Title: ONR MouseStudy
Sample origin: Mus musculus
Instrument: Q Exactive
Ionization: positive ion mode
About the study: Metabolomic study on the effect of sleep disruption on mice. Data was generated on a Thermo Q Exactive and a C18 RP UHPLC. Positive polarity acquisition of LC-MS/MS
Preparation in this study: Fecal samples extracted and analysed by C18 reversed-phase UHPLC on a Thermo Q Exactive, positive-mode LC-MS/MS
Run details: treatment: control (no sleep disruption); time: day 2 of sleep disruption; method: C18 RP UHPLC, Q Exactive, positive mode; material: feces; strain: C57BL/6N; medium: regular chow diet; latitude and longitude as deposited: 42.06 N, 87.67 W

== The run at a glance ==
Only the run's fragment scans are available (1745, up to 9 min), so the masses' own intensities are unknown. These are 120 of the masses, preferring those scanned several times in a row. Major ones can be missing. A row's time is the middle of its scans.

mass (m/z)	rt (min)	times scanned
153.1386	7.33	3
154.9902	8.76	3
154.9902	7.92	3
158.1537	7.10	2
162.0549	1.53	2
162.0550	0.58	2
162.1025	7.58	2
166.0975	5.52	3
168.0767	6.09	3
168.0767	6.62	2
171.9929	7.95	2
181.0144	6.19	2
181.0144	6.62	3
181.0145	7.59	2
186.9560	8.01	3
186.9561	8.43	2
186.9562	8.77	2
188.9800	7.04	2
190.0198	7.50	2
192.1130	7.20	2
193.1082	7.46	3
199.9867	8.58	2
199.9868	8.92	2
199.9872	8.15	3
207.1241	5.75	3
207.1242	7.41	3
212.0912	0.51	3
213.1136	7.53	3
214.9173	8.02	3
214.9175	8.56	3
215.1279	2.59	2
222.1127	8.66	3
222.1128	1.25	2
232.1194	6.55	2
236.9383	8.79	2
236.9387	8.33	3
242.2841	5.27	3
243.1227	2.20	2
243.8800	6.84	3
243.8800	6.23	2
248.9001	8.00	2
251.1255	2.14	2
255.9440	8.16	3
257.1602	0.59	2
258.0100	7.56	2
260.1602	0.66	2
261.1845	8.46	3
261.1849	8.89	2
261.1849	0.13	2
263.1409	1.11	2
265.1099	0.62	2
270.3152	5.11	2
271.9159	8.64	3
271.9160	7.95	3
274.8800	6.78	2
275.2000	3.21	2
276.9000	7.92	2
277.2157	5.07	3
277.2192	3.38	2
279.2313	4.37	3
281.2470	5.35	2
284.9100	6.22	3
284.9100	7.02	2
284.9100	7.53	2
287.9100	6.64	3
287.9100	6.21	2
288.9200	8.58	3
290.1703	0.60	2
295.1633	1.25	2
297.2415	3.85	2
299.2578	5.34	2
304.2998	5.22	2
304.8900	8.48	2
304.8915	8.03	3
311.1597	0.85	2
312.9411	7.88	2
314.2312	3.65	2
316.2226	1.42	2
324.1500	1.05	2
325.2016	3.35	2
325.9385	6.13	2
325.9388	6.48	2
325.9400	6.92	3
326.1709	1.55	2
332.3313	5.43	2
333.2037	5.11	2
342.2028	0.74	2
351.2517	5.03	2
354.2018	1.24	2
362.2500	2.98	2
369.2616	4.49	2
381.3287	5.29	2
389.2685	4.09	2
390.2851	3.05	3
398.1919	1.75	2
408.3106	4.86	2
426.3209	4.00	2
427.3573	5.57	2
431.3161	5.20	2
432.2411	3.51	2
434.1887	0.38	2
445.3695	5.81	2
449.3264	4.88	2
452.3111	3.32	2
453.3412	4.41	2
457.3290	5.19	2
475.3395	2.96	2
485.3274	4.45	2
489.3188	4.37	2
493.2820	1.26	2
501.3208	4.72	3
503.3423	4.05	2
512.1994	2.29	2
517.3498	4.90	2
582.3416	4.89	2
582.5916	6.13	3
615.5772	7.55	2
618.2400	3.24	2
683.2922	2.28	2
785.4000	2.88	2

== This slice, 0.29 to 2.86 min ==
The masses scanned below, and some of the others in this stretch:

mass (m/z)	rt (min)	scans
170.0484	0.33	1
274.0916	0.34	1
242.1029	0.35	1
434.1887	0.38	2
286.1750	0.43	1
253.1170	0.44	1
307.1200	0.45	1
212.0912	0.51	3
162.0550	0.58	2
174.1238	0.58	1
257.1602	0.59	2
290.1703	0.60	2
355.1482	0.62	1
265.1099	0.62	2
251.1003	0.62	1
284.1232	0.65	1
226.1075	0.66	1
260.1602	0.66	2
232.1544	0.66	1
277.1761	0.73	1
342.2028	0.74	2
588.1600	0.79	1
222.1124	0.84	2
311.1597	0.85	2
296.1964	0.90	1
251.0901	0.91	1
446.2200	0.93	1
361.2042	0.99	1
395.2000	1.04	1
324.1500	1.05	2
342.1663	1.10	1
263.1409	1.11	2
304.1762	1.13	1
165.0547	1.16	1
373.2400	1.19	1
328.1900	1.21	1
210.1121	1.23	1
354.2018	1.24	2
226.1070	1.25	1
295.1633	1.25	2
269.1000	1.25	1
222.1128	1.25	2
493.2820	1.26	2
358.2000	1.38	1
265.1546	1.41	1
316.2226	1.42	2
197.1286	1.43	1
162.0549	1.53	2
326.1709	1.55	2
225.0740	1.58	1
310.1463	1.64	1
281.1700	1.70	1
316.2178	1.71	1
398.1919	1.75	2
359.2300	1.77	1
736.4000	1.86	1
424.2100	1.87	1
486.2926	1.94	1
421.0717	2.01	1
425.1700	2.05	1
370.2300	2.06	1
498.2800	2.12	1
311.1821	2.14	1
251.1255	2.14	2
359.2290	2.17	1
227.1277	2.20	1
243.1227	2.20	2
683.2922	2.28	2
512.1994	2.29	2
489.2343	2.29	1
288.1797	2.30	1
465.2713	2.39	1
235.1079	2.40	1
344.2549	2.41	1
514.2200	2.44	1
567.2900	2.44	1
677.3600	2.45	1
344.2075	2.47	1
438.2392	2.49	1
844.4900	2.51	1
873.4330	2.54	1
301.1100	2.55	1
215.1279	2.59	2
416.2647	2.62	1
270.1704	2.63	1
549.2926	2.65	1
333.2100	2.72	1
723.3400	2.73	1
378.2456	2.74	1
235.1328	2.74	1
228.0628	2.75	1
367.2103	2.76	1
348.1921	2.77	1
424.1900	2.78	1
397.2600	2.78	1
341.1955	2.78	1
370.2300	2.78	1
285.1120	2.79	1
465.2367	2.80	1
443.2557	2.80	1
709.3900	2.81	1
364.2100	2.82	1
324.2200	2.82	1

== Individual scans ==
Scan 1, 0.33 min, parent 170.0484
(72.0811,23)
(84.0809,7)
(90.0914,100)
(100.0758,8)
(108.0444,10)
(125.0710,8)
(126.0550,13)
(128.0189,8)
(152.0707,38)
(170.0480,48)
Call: Ion C4H12NO4S+, likely [M+H]+ of C4H11NO4S; structure open. Confidence 0.92. Class: Organic sulfuric acids and derivatives.
Fragment ions:
- 72.0811 = C4H10N+ (loss of H2O4S)
- 90.0914 = C4H12NO+ (loss of SO3)
- 170.0480 = precursor

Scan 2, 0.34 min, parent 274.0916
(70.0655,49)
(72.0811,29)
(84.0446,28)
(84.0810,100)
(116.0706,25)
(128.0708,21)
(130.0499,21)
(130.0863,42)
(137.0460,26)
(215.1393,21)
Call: Tentative composition C11H16NO7+. Confidence 0.53.
Fragment ions:
- 70.0655 = C4H8N+
- 72.0811 = C4H10N+
- 84.0446 = C4H6NO+
- 84.0810 = C5H10N+
- 116.0706 = C5H10NO2+
- 128.0708 = C6H10NO2+
- 130.0499 = C5H8NO3+
- 130.0863 = C6H12NO2+
- 137.0460 = C7H7NO2+•

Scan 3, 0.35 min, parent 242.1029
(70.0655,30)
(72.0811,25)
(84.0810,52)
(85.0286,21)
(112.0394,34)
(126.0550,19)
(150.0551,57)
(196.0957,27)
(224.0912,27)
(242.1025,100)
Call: Composition C11H16NO5+; not identified further. Confidence 1.00.
Fragment ions:
- 70.0655 = C4H8N+
- 72.0811 = C4H10N+
- 84.0810 = C5H10N+
- 85.0286 = C4H5O2+
- 112.0394 = C5H6NO2+
- 126.0550 = C6H8NO2+
- 150.0551 = C8H8NO2+ (loss of C3H8O3)
- 196.0957 = C10H14NO3+ (loss of CH2O2)
- 224.0912 = C11H14NO4+ (loss of H2O)
- 242.1025 = precursor

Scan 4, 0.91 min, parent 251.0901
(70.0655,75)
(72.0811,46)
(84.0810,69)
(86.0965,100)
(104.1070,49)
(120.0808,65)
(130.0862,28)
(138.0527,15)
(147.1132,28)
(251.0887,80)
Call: Low-mass fragments fit 120.0808 C8H10N+, 104.1070 C5H14NO+, 86.0965 C5H12N+, 84.0810 C5H10N+, 72.0811 C4H10N+, 70.0655 C4H8N+. Formula: undetermined. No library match.

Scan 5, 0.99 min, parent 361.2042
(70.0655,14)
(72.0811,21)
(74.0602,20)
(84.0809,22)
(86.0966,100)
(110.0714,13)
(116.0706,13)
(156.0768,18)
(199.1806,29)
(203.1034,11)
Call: Low-mass fragments fit 116.0706 C5H10NO2+, 86.0966 C5H12N+, 84.0809 C5H10N+, 74.0602 C3H8NO+, 72.0811 C4H10N+, 70.0655 C4H8N+. Formula: undetermined. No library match.

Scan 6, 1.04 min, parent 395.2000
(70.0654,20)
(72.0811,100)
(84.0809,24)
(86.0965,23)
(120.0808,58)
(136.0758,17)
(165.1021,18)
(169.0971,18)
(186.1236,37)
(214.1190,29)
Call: Low-mass fragments fit 120.0808 C8H10N+, 86.0965 C5H12N+, 84.0809 C5H10N+, 72.0811 C4H10N+, 70.0654 C4H8N+. Formula: undetermined. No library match.

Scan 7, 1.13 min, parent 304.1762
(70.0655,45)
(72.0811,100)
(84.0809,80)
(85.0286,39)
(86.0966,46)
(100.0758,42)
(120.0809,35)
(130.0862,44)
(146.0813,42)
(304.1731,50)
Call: Tentatively the lipid CAR 7:1;O2 (C14H25NO6, [M+H]+). This scan alone may not settle the call. Confidence 0.61.
Fragment ions:
- 70.0655 = C4H8N+
- 72.0811 = C4H10N+
- 84.0809 = C5H10N+
- 85.0286 = C4H5O2+
- 86.0966 = C5H12N+
- 100.0758 = C5H10NO+
- 120.0809 = C8H10N+
- 130.0862 = C6H12NO2+
- 146.0813 = C6H12NO3+
- 304.1731 = precursor

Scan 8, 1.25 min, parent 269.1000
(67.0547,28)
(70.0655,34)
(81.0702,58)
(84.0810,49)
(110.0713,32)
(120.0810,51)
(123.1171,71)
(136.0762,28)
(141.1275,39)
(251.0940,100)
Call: Low-mass fragments fit 136.0762 C8H10NO+, 120.0810 C8H10N+, 84.0810 C5H10N+, 81.0702 C6H9+, 70.0655 C4H8N+, 67.0547 C5H7+. Formula: undetermined. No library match.

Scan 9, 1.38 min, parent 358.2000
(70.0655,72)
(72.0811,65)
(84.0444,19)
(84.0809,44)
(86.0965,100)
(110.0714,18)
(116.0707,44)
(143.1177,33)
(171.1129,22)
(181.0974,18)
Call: Tentative composition C16H28N3O6+. This spectrum alone may not be enough to confirm it. Confidence 0.61.
Fragment ions:
- 70.0655 = C4H8N+
- 72.0811 = C4H10N+
- 84.0444 = C4H6NO+
- 84.0809 = C5H10N+
- 86.0965 = C5H12N+
- 110.0714 = C5H8N3+
- 116.0707 = C5H10NO2+
- 143.1177 = C7H15N2O+
- 171.1129 = C8H15N2O2+
- 181.0974 = C9H13N2O2+
Chance of each structure for C16H27N3O6 [M+H]+:
- Ile-Glu-Pro, CCC(C)C(N)C(=O)NC(CCC(=O)O)C(=O)N1CCCC1C(=O)O, p=14%
- Leu-Glu-Pro, CC(C)CC(N)C(=O)NC(CCC(=O)O)C(=O)N1CCCC1C(=O)O, p=4%
- none of these, p=82%

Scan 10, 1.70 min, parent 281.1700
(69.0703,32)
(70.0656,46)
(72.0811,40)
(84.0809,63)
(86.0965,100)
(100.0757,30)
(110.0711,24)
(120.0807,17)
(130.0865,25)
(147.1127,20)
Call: Low-mass fragments fit 120.0807 C8H10N+, 86.0965 C5H12N+, 84.0809 C5H10N+, 72.0811 C4H10N+, 70.0656 C4H8N+, 69.0703 C5H9+. Formula: undetermined. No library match.

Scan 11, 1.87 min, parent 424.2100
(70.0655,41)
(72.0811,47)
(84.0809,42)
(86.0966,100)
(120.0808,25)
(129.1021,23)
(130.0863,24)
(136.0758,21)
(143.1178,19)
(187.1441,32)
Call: Tentatively Glu-Leu-Tyr, CC(C)CC(NC(=O)C(N)CCC(=O)O)C(=O)NC(Cc1ccc(O)cc1)C(=O)O or a related isomer (C20H29N3O7, [M+H]+). Confidence 0.52. Class: Polypeptides.
Fragment ions:
- 70.0655 = C4H8N+
- 72.0811 = C4H10N+
- 84.0809 = C5H10N+
- 86.0966 = C5H12N+
- 120.0808 = C8H10N+
- 129.1021 = C6H13N2O+
- 130.0863 = C6H12NO2+
- 136.0758 = C8H10NO+
- 143.1178 = C7H15N2O+
- 187.1441 = C9H19N2O2+
Chance of each structure for C20H29N3O7 [M+H]+:
- Glu-Leu-Tyr, CC(C)CC(NC(=O)C(N)CCC(=O)O)C(=O)NC(Cc1ccc(O)cc1)C(=O)O, p=7%
- Leu-Glu-Tyr, CC(C)CC(N)C(=O)NC(CCC(=O)O)C(=O)NC(Cc1ccc(O)cc1)C(=O)O, p=5%
- Glu-Ile-Tyr, CCC(C)C(NC(=O)C(N)CCC(=O)O)C(=O)NC(Cc1ccc(O)cc1)C(=O)O, p=4%
- Ile-Glu-Tyr, CCC(C)C(N)C(=O)NC(CCC(=O)O)C(=O)NC(Cc1ccc(O)cc1)C(=O)O, p=3%
- none of these, p=81%

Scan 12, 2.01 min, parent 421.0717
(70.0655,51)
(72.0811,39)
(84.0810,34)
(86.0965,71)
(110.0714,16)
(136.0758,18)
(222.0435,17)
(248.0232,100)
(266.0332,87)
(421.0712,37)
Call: Low-mass fragments fit 86.0965 C5H12N+, 84.0810 C5H10N+, 72.0811 C4H10N+, 70.0655 C4H8N+. Formula: undetermined. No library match.

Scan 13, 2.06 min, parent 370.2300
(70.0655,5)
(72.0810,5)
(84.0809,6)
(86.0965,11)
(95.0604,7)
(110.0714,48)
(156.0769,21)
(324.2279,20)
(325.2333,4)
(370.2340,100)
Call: Ion C18H32N3O5+, likely [M+H]+ of C18H31N3O5; structure open. Confidence 0.70.
Fragment ions:
- 70.0655 = C4H8N+
- 72.0810 = C4H10N+
- 84.0809 = C5H10N+
- 86.0965 = C5H12N+
- 95.0604 = C5H7N2+
- 110.0714 = C5H8N3+
- 156.0769 = C6H10N3O2+
- 324.2279 = C17H30N3O3+ (loss of CH2O2)
- 370.2340 = precursor

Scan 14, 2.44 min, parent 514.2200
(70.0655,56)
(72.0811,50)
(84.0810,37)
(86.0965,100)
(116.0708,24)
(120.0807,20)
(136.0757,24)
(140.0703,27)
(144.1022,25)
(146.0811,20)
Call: Low-mass fragments fit 146.0811 C6H12NO3+, 120.0807 C8H10N+, 116.0708 C5H10NO2+, 86.0965 C5H12N+, 84.0810 C5H10N+, 72.0811 C4H10N+, 70.0655 C4H8N+. Formula: undetermined. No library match.

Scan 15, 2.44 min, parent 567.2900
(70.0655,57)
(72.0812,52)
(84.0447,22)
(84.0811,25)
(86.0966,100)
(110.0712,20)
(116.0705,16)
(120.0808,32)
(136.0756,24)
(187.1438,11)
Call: Low-mass fragments fit 120.0808 C8H10N+, 116.0705 C5H10NO2+, 86.0966 C5H12N+, 84.0811 C5H10N+, 84.0447 C4H6NO+, 72.0812 C4H10N+, 70.0655 C4H8N+. Formula: undetermined. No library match.

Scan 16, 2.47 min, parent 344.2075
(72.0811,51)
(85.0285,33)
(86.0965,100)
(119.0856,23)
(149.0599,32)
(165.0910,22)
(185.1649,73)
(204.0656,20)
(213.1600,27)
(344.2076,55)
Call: Tentatively the lipid CAR 10:2;O2 (C17H29NO6, [M+H]+). Confidence 0.60.
Fragment ions:
- 72.0811 = C4H10N+
- 85.0285 = C4H5O2+
- 86.0965 = C5H12N+
- 119.0856 = C9H11+
- 149.0599 = C9H9O2+
- 165.0910 = C10H13O2+
- 344.2076 = precursor

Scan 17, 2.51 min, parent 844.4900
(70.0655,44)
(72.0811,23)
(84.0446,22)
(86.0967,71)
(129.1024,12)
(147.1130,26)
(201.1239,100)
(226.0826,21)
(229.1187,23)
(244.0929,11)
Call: Low-mass fragments fit 86.0967 C5H12N+, 84.0446 C4H6NO+, 72.0811 C4H10N+, 70.0655 C4H8N+. Formula: undetermined. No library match.

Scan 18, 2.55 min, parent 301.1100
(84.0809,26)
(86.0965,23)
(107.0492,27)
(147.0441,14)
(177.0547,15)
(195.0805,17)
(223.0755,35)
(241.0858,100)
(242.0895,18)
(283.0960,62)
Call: Low-mass fragments fit 86.0965 C5H12N+, 84.0809 C5H10N+. Formula: undetermined. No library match.

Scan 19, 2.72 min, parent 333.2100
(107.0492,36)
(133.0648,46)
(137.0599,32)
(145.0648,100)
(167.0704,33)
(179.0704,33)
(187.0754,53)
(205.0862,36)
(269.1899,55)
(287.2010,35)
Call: Formula: undetermined. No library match.

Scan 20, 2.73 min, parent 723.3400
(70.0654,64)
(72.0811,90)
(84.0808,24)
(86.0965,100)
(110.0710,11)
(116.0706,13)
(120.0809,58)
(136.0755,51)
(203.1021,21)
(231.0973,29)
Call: Low-mass fragments fit 120.0809 C8H10N+, 116.0706 C5H10NO2+, 86.0965 C5H12N+, 84.0808 C5H10N+, 72.0811 C4H10N+, 70.0654 C4H8N+. Formula: undetermined. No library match.

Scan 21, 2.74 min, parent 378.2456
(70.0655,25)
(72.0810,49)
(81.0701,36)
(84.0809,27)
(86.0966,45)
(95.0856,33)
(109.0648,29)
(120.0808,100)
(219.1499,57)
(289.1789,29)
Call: Low-mass fragments fit 120.0808 C8H10N+, 95.0856 C7H11+, 86.0966 C5H12N+, 84.0809 C5H10N+, 81.0701 C6H9+, 72.0810 C4H10N+, 70.0655 C4H8N+. Formula: undetermined. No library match.

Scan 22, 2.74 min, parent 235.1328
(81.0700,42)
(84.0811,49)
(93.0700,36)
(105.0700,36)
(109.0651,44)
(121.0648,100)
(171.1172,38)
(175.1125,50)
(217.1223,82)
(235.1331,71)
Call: Mass differences fit H2O to 217.1223, C2H4O2 to 175.1125, CH2O2 + H2O to 171.1172. Low-mass fragments fit 171.1172 C13H15+, 105.0700 C8H9+, 93.0700 C7H9+, 84.0811 C5H10N+, 81.0700 C6H9+. Formula: undetermined. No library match.

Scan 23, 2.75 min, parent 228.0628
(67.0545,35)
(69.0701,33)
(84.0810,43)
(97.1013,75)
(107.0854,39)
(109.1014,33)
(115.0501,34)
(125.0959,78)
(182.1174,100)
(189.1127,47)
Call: Composition C11H11NNaO3+; not identified further. Another ion of the same compound would help confirm this.

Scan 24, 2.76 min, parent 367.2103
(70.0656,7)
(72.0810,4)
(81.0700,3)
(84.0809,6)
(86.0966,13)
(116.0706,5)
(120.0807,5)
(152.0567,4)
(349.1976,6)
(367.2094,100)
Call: Low-mass fragments fit 120.0807 C8H10N+, 116.0706 C5H10NO2+, 86.0966 C5H12N+, 84.0809 C5H10N+, 81.0700 C6H9+, 72.0810 C4H10N+, 70.0656 C4H8N+. Formula: undetermined. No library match.

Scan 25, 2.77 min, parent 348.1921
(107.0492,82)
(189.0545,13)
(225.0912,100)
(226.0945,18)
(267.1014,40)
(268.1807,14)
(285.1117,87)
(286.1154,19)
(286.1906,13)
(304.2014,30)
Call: Mass differences fit CO2 to 304.2014. Formula candidates: C18H26N3O4+ 0.24. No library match.

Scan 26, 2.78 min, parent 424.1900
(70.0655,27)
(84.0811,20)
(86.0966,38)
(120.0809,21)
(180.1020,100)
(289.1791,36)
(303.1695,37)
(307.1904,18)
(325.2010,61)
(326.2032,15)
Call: Low-mass fragments fit 120.0809 C8H10N+, 86.0966 C5H12N+, 84.0811 C5H10N+, 70.0655 C4H8N+. Formula candidates: C20H30N3O5S+ 0.13. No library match.

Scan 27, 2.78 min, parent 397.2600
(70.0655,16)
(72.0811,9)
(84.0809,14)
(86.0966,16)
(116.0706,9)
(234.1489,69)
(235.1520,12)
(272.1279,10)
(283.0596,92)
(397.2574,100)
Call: Low-mass fragments fit 116.0706 C5H10NO2+, 86.0966 C5H12N+, 84.0809 C5H10N+, 72.0811 C4H10N+, 70.0655 C4H8N+. Formula: undetermined. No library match.

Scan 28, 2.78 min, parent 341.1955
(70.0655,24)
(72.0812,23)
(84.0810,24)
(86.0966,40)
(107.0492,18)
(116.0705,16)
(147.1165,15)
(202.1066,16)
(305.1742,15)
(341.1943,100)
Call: Mass differences fit 2 H2O to 305.1742. Low-mass fragments fit 147.1165 C11H15+, 116.0705 C5H10NO2+, 86.0966 C5H12N+, 84.0810 C5H10N+, 72.0812 C4H10N+, 70.0655 C4H8N+. Formula: undetermined. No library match.

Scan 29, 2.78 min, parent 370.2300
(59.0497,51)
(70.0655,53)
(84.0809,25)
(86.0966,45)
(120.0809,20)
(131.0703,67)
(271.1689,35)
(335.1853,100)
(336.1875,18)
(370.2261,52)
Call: Low-mass fragments fit 120.0809 C8H10N+, 86.0966 C5H12N+, 84.0809 C5H10N+, 70.0655 C4H8N+, 59.0497 C3H7O+. Formula: undetermined. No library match.

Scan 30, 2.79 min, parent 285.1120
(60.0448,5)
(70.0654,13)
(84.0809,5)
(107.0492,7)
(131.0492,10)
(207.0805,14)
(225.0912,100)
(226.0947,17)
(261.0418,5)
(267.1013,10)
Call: Mass differences fit H2O to 267.1013, C2H4O2 to 225.0912. Low-mass fragments fit 84.0809 C5H10N+, 70.0654 C4H8N+. Formula: undetermined. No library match.

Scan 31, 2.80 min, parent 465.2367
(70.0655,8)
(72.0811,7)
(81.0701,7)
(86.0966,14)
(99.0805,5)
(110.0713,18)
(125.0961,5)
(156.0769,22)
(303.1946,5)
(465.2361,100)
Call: Ion C25H34N2NaO5+, likely [M+Na]+ of C25H34N2O5; structure open. Another ion of the same compound would help confirm this. Confidence 0.76.
Fragment ions:
- 70.0655 = C4H8N+
- 72.0811 = C4H10N+
- 81.0701 = C6H9+
- 86.0966 = C5H12N+
- 99.0805 = C6H11O+
- 125.0961 = C8H13O+
- 465.2361 = precursor

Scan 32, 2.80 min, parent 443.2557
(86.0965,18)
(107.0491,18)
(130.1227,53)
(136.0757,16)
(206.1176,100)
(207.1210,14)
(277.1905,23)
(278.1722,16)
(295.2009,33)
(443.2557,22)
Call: Appears at about the same time as scan 31, and together they fit one molecule, C25H34N2O5, as [M+Na]+ there and [M+H]+ here. So this ion is probably C25H35N2O5+.
Fragment ions:
- 86.0965 = C5H12N+
- 107.0491 = C7H7O+
- 130.1227 = C7H16NO+
- 136.0757 = C8H10NO+
- 206.1176 = C12H16NO2+
- 277.1905 = C16H25N2O2+
- 295.2009 = C16H27N2O3+
- 443.2557 = precursor
Chance of each structure for C25H34N2O5 [M+H]+:
- O=C(CCc1ccc(O)cc1)NCCCN(CCCCO)C(=O)CCc1ccc(O)cc1 (in silico), p=18%
- none of these, p=82%

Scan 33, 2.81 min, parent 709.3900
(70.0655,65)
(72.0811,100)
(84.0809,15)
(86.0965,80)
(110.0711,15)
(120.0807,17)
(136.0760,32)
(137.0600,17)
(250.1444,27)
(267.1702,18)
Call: Low-mass fragments fit 120.0807 C8H10N+, 86.0965 C5H12N+, 84.0809 C5H10N+, 72.0811 C4H10N+, 70.0655 C4H8N+. Formula: undetermined. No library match.

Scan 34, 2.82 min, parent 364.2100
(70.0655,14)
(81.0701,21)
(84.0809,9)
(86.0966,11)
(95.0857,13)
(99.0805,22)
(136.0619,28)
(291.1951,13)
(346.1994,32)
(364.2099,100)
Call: Ion C18H31NNaO5+, likely [M+Na]+ of C18H31NO5; structure open. This scan alone may not settle the call. Confidence 0.92.
Fragment ions:
- 70.0655 = C4H8N+
- 81.0701 = C6H9+
- 84.0809 = C5H10N+
- 86.0966 = C5H12N+
- 95.0857 = C7H11+
- 99.0805 = C6H11O+
- 346.1994 = C18H29NNaO4+ (loss of H2O)
- 364.2099 = precursor

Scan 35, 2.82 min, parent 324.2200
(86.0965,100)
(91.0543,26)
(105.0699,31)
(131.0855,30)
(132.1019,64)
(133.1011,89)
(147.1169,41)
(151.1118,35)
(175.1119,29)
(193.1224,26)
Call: Ion C18H30NO4+, likely [M+H]+ of C18H29NO4; structure open. Confidence 0.75.
Fragment ions:
- 86.0965 = C5H12N+
- 91.0543 = C7H7+
- 105.0699 = C8H9+
- 131.0855 = C10H11+
- 132.1019 = C6H14NO2+
- 133.1011 = C10H13+
- 147.1169 = C11H15+
- 151.1118 = C10H15O+
- 175.1119 = C12H15O+
- 193.1224 = C12H17O2+

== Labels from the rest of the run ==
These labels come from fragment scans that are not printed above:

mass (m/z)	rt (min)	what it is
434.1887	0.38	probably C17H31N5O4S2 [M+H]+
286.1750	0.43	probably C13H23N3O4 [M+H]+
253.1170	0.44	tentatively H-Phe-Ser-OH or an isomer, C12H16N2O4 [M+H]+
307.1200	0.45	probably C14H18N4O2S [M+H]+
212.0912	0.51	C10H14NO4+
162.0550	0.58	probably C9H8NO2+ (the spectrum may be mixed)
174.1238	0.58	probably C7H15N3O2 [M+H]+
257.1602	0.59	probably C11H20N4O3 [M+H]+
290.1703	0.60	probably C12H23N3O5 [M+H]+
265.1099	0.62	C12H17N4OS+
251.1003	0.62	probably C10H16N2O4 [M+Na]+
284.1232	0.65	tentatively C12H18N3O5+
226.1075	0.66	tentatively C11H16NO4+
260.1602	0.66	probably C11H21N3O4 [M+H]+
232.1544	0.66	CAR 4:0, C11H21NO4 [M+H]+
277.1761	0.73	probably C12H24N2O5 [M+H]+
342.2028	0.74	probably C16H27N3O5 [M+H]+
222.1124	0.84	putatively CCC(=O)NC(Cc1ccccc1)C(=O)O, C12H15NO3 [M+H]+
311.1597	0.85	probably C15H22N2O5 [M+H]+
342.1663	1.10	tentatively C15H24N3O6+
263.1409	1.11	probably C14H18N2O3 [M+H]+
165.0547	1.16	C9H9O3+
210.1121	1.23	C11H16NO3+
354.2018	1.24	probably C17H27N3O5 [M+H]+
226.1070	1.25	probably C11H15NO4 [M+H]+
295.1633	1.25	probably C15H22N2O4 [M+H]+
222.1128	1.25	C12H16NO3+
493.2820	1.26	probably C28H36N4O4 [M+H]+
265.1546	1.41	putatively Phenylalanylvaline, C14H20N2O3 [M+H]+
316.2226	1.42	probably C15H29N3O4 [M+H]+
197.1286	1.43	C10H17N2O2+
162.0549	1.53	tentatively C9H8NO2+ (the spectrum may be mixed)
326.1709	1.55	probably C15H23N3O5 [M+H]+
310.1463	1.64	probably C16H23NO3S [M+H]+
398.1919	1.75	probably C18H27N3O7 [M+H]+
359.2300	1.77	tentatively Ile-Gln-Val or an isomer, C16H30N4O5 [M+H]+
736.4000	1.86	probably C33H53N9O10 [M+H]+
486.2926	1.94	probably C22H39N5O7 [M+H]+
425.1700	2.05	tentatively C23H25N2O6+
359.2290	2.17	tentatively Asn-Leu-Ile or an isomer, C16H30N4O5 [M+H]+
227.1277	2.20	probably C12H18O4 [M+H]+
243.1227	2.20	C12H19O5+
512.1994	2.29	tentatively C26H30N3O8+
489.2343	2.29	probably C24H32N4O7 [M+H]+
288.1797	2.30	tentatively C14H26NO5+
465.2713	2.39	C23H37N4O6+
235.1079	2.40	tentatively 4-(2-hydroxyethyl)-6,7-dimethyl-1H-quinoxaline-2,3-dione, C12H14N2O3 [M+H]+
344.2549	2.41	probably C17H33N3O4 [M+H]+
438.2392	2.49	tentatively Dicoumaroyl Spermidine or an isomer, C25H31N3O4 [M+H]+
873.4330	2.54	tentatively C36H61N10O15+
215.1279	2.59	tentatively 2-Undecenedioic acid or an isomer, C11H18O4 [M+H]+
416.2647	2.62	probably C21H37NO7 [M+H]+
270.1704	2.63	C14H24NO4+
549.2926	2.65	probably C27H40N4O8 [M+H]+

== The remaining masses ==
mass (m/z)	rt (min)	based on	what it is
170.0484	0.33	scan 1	probably C4H11NO4S [M+H]+
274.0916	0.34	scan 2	tentatively C11H16NO7+
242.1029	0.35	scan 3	C11H16NO5+
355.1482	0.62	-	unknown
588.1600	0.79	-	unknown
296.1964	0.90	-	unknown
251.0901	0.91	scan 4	unknown
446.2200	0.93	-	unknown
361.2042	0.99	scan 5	unknown
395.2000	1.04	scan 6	unknown
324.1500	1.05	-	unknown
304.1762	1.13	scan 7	tentatively CAR 7:1;O2, C14H25NO6 [M+H]+
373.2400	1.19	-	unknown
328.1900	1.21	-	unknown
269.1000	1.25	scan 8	unknown
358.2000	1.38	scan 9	tentatively C16H28N3O6+
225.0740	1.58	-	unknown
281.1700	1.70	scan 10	unknown
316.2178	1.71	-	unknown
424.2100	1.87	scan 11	tentatively Glu-Leu-Tyr or an isomer, C20H29N3O7 [M+H]+
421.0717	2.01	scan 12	unknown
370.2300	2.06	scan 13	probably C18H31N3O5 [M+H]+
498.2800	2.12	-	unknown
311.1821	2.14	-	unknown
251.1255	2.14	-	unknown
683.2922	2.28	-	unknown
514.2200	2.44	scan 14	unknown
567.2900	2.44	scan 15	unknown
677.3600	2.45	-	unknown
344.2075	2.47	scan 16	tentatively CAR 10:2;O2, C17H29NO6 [M+H]+
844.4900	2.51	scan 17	unknown
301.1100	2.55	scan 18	unknown
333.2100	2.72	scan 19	unknown
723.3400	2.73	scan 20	unknown
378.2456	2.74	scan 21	unknown
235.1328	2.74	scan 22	unknown
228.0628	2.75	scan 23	probably C11H11NNaO3+
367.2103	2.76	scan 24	unknown
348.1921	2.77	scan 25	unknown
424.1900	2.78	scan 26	unknown
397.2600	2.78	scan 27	unknown
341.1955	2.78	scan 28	unknown
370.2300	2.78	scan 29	unknown
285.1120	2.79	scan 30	unknown
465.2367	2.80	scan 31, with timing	probably [M+Na]+ of the molecule that gives 443.2557 (C25H34N2O5)
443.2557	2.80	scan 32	probably C25H34N2O5 [M+H]+
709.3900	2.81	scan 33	unknown
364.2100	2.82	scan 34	probably C18H31NO5 [M+Na]+
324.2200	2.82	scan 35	probably C18H29NO4 [M+H]+

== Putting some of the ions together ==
- At 2.80 min, 2 masses probably come from one molecule, C25H34N2O5: 443.2557 [M+H]+ and 465.2367 [M+Na]+.